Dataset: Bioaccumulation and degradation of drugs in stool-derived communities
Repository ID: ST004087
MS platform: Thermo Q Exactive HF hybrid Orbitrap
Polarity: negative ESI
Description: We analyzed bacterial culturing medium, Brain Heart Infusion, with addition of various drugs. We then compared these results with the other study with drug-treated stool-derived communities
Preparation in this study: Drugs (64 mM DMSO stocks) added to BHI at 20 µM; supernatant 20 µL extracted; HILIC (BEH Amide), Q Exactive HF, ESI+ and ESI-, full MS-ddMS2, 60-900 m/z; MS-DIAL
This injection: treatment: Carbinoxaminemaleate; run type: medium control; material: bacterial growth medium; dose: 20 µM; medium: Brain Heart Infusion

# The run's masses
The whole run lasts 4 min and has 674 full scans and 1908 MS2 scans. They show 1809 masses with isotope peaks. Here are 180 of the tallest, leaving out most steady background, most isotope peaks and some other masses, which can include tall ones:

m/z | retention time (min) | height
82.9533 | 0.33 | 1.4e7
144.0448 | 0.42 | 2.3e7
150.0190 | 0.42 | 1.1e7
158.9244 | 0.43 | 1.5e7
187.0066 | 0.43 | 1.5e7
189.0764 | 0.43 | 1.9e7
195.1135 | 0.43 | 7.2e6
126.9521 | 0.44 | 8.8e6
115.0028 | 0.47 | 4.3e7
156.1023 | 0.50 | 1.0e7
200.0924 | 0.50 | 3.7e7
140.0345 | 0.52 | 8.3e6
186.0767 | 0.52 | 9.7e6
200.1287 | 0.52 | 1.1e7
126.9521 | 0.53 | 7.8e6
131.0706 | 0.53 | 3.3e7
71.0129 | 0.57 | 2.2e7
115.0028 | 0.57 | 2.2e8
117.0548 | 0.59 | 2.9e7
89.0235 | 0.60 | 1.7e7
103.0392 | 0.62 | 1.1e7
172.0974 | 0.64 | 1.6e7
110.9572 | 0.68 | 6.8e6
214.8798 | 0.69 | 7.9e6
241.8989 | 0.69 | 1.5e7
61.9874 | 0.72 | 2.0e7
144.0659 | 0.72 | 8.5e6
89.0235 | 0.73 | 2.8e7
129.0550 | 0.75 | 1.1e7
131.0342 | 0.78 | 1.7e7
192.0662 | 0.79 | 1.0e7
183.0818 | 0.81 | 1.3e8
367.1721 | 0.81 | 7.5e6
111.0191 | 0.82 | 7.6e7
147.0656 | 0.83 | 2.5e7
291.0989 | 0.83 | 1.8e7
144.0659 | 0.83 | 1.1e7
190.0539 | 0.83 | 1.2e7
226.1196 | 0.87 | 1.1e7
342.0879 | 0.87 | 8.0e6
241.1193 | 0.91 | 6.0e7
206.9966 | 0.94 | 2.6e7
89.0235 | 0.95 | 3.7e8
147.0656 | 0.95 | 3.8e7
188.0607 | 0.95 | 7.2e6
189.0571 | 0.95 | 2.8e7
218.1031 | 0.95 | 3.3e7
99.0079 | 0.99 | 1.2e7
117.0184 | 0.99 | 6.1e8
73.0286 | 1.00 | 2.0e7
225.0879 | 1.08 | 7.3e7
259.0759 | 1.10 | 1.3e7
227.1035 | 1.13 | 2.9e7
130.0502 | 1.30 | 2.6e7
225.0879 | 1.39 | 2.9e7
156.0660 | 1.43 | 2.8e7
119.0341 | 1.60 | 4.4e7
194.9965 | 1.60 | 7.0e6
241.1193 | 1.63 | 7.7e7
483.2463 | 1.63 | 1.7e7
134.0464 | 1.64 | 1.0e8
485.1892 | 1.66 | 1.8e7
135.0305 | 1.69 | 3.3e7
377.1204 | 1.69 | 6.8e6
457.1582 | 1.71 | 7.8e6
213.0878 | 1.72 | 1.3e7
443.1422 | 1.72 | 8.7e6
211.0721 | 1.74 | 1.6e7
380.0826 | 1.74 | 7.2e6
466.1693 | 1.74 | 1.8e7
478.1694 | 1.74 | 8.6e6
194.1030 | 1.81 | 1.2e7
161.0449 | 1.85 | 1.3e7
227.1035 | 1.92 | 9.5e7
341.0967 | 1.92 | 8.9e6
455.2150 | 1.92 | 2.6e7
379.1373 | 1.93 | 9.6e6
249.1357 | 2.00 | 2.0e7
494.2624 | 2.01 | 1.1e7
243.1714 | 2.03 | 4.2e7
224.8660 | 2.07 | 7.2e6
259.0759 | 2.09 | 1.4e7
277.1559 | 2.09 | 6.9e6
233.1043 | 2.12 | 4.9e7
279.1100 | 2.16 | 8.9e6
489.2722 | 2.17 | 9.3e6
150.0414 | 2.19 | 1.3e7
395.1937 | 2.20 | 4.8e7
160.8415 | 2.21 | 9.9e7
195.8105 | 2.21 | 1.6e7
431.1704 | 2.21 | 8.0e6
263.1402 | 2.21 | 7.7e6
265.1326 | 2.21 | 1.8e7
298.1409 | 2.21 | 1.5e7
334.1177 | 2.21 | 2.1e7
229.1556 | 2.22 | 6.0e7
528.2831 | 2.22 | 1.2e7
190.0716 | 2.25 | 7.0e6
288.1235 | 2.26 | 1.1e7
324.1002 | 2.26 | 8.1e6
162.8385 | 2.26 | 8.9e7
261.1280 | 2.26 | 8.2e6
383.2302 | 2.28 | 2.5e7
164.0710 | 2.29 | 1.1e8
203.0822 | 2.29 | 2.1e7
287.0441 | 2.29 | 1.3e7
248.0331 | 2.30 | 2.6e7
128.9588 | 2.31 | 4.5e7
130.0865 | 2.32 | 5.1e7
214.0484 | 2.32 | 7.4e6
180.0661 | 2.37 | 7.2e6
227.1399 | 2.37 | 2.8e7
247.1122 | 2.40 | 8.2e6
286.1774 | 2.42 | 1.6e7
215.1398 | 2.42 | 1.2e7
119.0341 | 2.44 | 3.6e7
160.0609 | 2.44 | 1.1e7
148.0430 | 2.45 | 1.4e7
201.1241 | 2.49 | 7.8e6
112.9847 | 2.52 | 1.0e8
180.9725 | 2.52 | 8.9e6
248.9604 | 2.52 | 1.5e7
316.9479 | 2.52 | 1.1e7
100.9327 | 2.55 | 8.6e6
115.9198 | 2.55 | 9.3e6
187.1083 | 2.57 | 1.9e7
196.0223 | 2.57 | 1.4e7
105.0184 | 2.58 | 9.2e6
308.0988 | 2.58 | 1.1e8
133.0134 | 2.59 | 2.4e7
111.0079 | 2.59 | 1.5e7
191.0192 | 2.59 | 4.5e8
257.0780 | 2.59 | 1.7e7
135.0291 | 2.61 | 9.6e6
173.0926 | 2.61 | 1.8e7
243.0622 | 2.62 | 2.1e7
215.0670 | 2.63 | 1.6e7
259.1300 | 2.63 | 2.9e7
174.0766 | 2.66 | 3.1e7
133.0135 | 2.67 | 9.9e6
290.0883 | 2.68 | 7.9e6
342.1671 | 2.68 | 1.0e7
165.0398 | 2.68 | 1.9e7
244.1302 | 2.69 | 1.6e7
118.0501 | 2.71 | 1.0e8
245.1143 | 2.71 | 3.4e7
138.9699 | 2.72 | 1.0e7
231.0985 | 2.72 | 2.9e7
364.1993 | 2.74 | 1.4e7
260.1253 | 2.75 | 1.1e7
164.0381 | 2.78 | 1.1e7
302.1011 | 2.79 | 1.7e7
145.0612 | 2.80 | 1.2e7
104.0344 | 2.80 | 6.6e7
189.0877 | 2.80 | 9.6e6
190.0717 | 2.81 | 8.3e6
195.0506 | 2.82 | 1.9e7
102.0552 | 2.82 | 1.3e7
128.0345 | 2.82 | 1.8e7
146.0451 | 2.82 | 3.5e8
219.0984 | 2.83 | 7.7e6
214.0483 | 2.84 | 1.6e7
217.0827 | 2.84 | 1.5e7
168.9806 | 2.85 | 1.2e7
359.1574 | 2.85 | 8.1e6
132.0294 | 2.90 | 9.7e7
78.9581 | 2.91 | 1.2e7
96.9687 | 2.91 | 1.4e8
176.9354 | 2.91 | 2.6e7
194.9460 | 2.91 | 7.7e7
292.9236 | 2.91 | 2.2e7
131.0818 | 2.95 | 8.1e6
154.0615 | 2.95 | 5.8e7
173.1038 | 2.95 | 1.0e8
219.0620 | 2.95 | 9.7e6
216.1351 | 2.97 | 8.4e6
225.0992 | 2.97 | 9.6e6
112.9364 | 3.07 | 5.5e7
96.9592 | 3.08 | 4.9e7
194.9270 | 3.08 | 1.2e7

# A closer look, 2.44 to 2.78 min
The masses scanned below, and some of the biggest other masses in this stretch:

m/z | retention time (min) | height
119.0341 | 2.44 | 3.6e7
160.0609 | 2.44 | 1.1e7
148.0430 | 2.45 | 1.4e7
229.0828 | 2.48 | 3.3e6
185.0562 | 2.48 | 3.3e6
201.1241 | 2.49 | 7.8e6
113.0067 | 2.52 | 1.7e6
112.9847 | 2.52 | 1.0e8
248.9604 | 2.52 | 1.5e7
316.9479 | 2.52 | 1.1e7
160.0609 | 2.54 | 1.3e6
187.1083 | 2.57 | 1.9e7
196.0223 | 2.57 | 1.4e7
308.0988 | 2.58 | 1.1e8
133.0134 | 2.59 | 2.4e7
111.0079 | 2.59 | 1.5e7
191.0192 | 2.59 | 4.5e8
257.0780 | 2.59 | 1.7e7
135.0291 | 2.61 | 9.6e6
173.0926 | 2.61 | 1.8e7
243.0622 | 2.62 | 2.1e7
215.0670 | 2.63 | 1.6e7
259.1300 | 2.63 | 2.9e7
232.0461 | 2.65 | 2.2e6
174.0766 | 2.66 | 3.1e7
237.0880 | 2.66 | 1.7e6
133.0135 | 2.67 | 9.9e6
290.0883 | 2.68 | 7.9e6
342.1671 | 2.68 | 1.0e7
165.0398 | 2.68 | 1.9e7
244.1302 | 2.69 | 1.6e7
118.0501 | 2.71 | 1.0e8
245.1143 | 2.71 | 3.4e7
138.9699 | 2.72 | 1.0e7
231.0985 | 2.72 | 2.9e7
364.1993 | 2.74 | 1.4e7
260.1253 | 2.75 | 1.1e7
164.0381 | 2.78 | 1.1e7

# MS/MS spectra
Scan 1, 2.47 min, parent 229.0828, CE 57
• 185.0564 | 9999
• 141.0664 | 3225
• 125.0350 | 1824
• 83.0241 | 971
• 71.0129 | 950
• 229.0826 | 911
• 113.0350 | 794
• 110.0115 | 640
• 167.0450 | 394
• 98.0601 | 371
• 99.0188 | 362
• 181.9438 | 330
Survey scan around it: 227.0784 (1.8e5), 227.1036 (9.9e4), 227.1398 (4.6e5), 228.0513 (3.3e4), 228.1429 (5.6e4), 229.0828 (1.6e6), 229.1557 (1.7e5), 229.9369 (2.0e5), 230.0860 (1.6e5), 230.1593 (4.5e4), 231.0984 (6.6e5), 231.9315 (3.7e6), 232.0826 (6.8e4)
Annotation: Ion C9H13N2O5-, likely [M-H]- of C9H14N2O5; structure open. (p = 0.99).
Assigned peaks:
  229.0826 = C9H13N2O5- precursor
  185.0564 = C7H9N2O4- (loss of C2H4O)
  141.0664 = C6H9N2O2- (loss of C3H4O3)
  125.0350 = C5H5N2O2- (loss of C4H8O3)
  113.0350 = C4H5N2O2- (loss of C5H8O3)
  83.0241 = C3H3N2O- (loss of C6H10O4)
  71.0129 = C3H3O2- (loss of C6H10N2O3)
Chance of each structure for C9H14N2O5 [M-H]-:
  CC(O)C1NC(=O)C(CCC(=O)O)NC1=O (in silico): 0.22
  other: 0.78

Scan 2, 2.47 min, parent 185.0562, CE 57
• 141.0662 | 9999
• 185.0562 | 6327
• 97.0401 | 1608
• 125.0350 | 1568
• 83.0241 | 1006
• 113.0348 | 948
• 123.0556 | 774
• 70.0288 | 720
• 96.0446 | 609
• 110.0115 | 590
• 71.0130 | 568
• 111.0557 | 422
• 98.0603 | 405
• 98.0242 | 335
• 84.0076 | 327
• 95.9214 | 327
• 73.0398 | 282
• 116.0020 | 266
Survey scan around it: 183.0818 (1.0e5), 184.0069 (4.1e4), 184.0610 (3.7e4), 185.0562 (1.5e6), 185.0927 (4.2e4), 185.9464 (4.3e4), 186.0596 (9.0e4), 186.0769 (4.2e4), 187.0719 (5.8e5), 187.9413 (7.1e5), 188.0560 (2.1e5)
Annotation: Elutes with scan 1, whose fragments include this mass, so it may be a piece formed before the scan. Without that clue: Ion formula C7H9N2O4-; adduct and structure open. (p = 1.00). Class: Carboxylic acids and derivatives.
Assigned peaks:
  185.0562 = C7H9N2O4- precursor
  141.0662 = C6H9N2O2- (loss of CO2)
  125.0350 = C5H5N2O2- (loss of C2H4O2)
  123.0556 = C6H7N2O- (loss of CH2O3)
  113.0348 = C4H5N2O2- (loss of C3H4O2)
  111.0557 = C5H7N2O- (loss of C2H2O3)
  98.0603 = C5H8NO- (loss of C2HNO3)
  97.0401 = C4H5N2O- (loss of C3H4O3)
  96.0446 = C5H6NO- (loss of C2H3NO3)
  83.0241 = C3H3N2O- (loss of C4H6O3)
  71.0130 = C3H3O2- (loss of C4H6N2O2)
  70.0288 = C3H4NO- (loss of C4H5NO3)

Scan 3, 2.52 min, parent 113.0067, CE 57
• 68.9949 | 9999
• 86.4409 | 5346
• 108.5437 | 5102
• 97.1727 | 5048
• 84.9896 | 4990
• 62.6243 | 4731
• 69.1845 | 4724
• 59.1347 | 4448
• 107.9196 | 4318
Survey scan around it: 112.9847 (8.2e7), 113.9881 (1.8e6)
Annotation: Best ion formula, uncertain: C5H5OS-. Much of the strong signal is not assigned to this ion. The spectrum may be mixed.

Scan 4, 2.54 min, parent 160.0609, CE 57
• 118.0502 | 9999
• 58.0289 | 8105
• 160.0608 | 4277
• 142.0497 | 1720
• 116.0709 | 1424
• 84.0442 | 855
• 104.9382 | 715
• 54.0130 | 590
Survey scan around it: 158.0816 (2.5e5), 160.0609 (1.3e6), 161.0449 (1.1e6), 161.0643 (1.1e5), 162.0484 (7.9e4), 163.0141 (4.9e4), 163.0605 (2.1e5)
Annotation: Ion C6H10NO4-, likely [M-H]- of C6H11NO4; structure open. (p = 0.99).
Assigned peaks:
  160.0608 = C6H10NO4- precursor
  142.0497 = C6H8NO3- (loss of H2O)
  118.0502 = C4H8NO3- (loss of C2H2O)
  116.0709 = C5H10NO2- (loss of CO2)
  84.0442 = C4H6NO- (loss of C2H4O3)
  58.0289 = C2H4NO- (loss of C4H6O3)
Chance of each structure for C6H11NO4 [M-H]-:
  2-acetamido-4-hydroxybutanoic acid, CC(=O)NC(CCO)C(=O)O: 0.25
  other: 0.75

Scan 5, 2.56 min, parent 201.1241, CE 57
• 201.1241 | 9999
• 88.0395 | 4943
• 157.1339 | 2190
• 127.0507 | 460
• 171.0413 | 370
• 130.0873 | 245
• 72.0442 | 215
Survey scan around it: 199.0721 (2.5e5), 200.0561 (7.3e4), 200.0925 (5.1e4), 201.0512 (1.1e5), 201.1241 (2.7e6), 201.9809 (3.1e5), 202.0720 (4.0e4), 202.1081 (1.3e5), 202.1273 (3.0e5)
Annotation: Best ion formula, uncertain: C9H17N2O3-. (p = 0.90).
Assigned peaks:
  201.1241 = C9H17N2O3- precursor
  157.1339 = C8H17N2O- (loss of CO2)
  130.0873 = C6H12NO2- (loss of C3H5NO)
  127.0507 = C5H7N2O2- (loss of C4H10O)
  88.0395 = C3H6NO2- (loss of C6H11NO)
  72.0442 = C3H6NO- (loss of C6H11NO2)

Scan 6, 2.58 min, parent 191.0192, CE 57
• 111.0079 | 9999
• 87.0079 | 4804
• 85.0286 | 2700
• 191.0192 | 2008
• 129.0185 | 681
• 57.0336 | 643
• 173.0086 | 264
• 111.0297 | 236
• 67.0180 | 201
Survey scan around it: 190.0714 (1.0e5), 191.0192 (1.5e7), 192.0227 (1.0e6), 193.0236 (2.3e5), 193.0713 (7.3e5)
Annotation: Neutral formula C6H8O7 ([M-H]-); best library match Citric acid, SMILES O=C(O)CC(O)(CC(=O)O)C(=O)O. Stereochemistry is not determined.
Assigned peaks:
  191.0192 = C6H7O7- precursor
  173.0086 = C6H5O6- (loss of H2O)
  129.0185 = C5H5O4- (loss of CH2O3)
  111.0079 = C5H3O3- (loss of CH4O4)
  87.0079 = C3H3O3- (loss of C3H4O4)
  85.0286 = C4H5O2- (loss of C2H2O5)
  67.0180 = C4H3O- (loss of C2H4O6)
  57.0336 = C3H5O- (loss of C3H2O6)

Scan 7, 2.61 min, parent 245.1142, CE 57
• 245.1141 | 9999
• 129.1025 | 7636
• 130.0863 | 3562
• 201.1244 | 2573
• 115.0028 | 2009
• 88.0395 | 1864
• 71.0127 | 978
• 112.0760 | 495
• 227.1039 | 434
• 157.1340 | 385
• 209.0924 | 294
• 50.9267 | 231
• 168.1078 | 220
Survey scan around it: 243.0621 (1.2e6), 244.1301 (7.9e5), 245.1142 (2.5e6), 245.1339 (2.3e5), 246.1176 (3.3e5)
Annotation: Ion formula C10H17N2O5-; adduct and structure open. (p = 1.00). Class: Carboxylic acids and derivatives.
Assigned peaks:
  245.1141 = C10H17N2O5- precursor
  227.1039 = C10H15N2O4- (loss of H2O)
  201.1244 = C9H17N2O3- (loss of CO2)
  157.1340 = C8H17N2O- (loss of C2O4)
  130.0863 = C6H12NO2- (loss of C4H5NO3)
  129.1025 = C6H13N2O- (loss of C4H4O4)
  115.0028 = C4H3O4- (loss of C6H14N2O)
  112.0760 = C6H10NO- (loss of C4H7NO4)
  88.0395 = C3H6NO2- (loss of C7H11NO3)
  71.0127 = C3H3O2- (loss of C7H14N2O3)

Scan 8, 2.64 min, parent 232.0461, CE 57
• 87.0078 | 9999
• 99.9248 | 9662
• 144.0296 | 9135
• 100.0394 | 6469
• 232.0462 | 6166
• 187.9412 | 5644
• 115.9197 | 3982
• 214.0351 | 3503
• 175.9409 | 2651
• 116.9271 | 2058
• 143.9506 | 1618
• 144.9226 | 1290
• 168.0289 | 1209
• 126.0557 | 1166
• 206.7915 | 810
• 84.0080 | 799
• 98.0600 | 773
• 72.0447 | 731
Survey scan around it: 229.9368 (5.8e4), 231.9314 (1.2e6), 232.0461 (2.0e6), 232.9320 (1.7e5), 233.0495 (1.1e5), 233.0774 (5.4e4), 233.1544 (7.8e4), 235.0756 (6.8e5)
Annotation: Ion C8H10NO7-, likely [M-H]- of C8H11NO7; structure open. (p = 0.98).
Assigned peaks:
  232.0462 = C8H10NO7- precursor
  214.0351 = C8H8NO6- (loss of H2O)
  168.0289 = C7H6NO4- (loss of CH2O2 + H2O)
  144.0296 = C5H6NO4- (loss of C3H4O3)
  126.0557 = C6H8NO2- (loss of C2H2O5)
  100.0394 = C4H6NO2- (loss of C4H4O5)
  98.0600 = C5H8NO- (loss of C3H2O6)
  87.0078 = C3H3O3- (loss of C5H7NO4)
  84.0080 = C3H2NO2- (loss of C5H8O5)
  72.0447 = C3H6NO- (loss of C5H4O6)

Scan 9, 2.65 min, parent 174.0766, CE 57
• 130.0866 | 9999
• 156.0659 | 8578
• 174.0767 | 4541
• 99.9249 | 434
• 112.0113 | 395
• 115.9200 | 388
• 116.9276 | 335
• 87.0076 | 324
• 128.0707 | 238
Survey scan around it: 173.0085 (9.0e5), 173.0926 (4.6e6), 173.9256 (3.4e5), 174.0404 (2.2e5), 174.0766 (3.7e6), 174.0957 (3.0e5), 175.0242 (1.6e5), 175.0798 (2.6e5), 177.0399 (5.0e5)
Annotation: Ion formula C7H12NO4-; adduct and structure open. (p = 1.00).
Assigned peaks:
  174.0767 = C7H12NO4- precursor
  156.0659 = C7H10NO3- (loss of H2O)
  130.0866 = C6H12NO2- (loss of CO2)

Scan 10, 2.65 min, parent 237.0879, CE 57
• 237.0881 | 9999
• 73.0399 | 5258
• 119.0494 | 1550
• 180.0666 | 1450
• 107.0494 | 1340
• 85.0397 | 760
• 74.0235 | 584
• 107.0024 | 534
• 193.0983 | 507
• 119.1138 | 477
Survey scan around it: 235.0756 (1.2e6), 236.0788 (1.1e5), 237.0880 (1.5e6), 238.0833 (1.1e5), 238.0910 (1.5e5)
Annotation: Level 2: Gly-Tyr | C11H14N2O4 | [M-H]- | NCC(O)=NC(Cc1ccc(O)cc1)C(=O)O.
Assigned peaks:
  237.0881 = C11H13N2O4- precursor
  193.0983 = C10H13N2O2- (loss of CO2)
  180.0666 = C9H10NO3- (loss of C2H3NO)
  119.0494 = C8H7O- (loss of C3H6N2O3)
  107.0494 = C7H7O- (loss of C4H6N2O3)
  85.0397 = C3H5N2O- (loss of C8H8O3)
  74.0235 = C2H4NO2- glycinate
  73.0399 = C2H5N2O- (loss of C9H8O3)

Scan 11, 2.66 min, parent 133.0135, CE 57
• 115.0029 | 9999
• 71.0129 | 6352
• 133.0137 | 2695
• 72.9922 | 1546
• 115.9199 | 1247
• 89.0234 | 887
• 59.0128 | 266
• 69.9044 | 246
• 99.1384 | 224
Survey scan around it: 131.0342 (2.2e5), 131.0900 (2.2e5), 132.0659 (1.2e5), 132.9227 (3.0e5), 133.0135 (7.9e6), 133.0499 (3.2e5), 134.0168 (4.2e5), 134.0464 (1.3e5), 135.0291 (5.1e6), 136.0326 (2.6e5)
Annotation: Ion formula C4H5O5-; adduct and structure open. (p = 0.92).
Assigned peaks:
  133.0137 = C4H5O5- precursor
  115.0029 = C4H3O4- (loss of H2O)
  89.0234 = C3H5O3- (loss of CO2)
  72.9922 = C2HO3- (loss of C2H4O2)
  71.0129 = C3H3O2- (loss of CH2O3)

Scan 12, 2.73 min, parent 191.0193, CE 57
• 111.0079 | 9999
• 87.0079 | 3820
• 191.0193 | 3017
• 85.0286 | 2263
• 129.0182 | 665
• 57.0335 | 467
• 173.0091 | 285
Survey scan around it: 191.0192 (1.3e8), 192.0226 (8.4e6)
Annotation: C6H8O7, seen as [M-H]-. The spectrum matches Citric acid, O=C(O)CC(O)(CC(=O)O)C(=O)O (MSI level 2).
Assigned peaks:
  191.0193 = C6H7O7- precursor
  173.0091 = C6H5O6- (loss of H2O)
  129.0182 = C5H5O4- (loss of CH2O3)
  111.0079 = C5H3O3- (loss of CH4O4)
  87.0079 = C3H3O3- (loss of C3H4O4)
  85.0286 = C4H5O2- (loss of C2H2O5)
  57.0335 = C3H5O- (loss of C3H2O6)

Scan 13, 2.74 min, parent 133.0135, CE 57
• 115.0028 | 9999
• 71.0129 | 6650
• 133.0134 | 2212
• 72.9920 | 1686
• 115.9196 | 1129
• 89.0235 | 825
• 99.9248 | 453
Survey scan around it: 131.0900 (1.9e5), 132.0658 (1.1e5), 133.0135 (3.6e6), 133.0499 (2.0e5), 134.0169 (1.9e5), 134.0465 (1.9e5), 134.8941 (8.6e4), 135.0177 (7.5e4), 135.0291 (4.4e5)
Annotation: Ion formula C4H5O5-; adduct and structure open. (p = 1.00).
Assigned peaks:
  133.0134 = C4H5O5- precursor
  115.0028 = C4H3O4- (loss of H2O)
  89.0235 = C3H5O3- (loss of CO2)
  72.9920 = C2HO3- (loss of C2H4O2)
  71.0129 = C3H3O2- (loss of CH2O3)

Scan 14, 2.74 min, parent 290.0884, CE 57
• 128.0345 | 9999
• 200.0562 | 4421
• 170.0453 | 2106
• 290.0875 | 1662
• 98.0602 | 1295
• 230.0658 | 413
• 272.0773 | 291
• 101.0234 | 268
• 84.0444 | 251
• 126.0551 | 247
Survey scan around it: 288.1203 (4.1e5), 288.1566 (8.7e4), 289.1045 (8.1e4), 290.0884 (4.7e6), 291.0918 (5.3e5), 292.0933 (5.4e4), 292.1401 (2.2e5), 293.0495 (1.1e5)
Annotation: Ion C11H16NO8-, likely [M-H]- of C11H17NO8; structure open. (p = 0.98).
Assigned peaks:
  290.0875 = C11H16NO8- precursor
  230.0658 = C9H12NO6- (loss of C2H4O2)
  200.0562 = C8H10NO5- (loss of C3H6O3)
  170.0453 = C7H8NO4- (loss of C4H8O4)
  128.0345 = C5H6NO3- (loss of C6H10O5)
  98.0602 = C5H8NO- (loss of C6H8O7)

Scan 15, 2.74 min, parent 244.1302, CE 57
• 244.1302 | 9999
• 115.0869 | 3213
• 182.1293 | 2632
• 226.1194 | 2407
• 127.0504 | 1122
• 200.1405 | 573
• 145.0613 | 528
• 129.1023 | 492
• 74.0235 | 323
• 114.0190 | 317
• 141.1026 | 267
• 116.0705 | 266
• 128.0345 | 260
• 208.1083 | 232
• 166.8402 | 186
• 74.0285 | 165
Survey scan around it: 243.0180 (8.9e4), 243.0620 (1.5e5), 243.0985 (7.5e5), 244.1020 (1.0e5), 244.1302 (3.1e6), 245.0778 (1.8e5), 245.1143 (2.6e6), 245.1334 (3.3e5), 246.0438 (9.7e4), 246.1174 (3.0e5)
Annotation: Ion formula C10H18N3O4-; adduct and structure open. (p = 1.00).
Assigned peaks:
  244.1302 = C10H18N3O4- precursor
  226.1194 = C10H16N3O3- (loss of H2O)
  208.1083 = C10H14N3O2- (loss of 2 H2O)
  200.1405 = C9H18N3O2- (loss of CO2)
  182.1293 = C9H16N3O- (loss of CH2O3)
  145.0613 = C5H9N2O3- (loss of C5H9NO)
  141.1026 = C7H13N2O- (loss of C3H5NO3)
  129.1023 = C6H13N2O- (loss of C4H5NO3)
  128.0345 = C5H6NO3- (loss of C5H12N2O)
  127.0504 = C5H7N2O2- (loss of C5H11NO2)
  116.0705 = C5H10NO2- (loss of C5H8N2O2)
  115.0869 = C5H11N2O- (loss of C5H7NO3)
  114.0190 = C4H4NO3- (loss of C6H14N2O)
  74.0235 = C2H4NO2- (loss of C8H14N2O2)

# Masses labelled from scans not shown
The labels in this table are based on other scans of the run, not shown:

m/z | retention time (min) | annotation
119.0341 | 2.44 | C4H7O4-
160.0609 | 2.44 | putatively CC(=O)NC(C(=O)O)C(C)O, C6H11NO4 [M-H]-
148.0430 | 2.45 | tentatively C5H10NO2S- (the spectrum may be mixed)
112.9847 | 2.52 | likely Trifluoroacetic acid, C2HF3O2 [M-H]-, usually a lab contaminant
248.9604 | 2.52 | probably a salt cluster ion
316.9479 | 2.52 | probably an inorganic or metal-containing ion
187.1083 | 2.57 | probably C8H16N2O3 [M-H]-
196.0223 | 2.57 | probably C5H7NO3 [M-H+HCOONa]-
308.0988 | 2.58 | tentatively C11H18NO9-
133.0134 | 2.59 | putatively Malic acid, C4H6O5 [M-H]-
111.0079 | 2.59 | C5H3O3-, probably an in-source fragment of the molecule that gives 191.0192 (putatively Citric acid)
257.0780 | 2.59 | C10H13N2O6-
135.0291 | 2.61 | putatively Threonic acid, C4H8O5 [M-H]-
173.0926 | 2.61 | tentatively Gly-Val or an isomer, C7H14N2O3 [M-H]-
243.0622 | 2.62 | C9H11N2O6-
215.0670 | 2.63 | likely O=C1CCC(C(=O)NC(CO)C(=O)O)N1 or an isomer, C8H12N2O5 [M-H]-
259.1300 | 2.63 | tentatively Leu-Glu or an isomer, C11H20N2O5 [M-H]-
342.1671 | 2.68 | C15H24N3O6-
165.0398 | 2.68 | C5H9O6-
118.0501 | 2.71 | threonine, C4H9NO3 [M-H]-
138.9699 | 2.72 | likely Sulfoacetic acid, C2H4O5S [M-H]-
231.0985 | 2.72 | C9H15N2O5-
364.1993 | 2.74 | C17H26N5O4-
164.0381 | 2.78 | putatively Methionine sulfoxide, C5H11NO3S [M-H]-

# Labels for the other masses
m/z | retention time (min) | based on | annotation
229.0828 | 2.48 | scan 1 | probably C9H14N2O5 [M-H]-
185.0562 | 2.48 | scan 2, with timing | C7H9N2O4-, probably an in-source fragment of the molecule that gives 229.0828 (C9H14N2O5)
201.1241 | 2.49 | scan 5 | tentatively C9H17N2O3-
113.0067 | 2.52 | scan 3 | tentatively C5H5OS- (the spectrum may be mixed)
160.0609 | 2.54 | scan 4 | probably C6H11NO4 [M-H]-
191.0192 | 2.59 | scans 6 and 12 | putatively Citric acid, C6H8O7 [M-H]-
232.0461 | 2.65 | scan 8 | probably C8H11NO7 [M-H]-
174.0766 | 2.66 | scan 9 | C7H12NO4-
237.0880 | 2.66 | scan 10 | putatively Gly-Tyr, C11H14N2O4 [M-H]-
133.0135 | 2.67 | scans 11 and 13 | C4H5O5-
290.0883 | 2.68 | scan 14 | probably C11H17NO8 [M-H]-
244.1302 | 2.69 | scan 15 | C10H18N3O4-
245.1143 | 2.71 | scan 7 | C10H17N2O5-
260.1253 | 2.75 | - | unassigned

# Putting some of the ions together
- At 2.48 min, 2 masses probably come from one molecule, C9H14N2O5: 229.0828 [M-H]- and 185.0562 fragment.
- At 2.59 min, 2 masses probably come from one molecule, putatively Citric acid (C6H8O7): 191.0192 [M-H]- and 111.0079 fragment.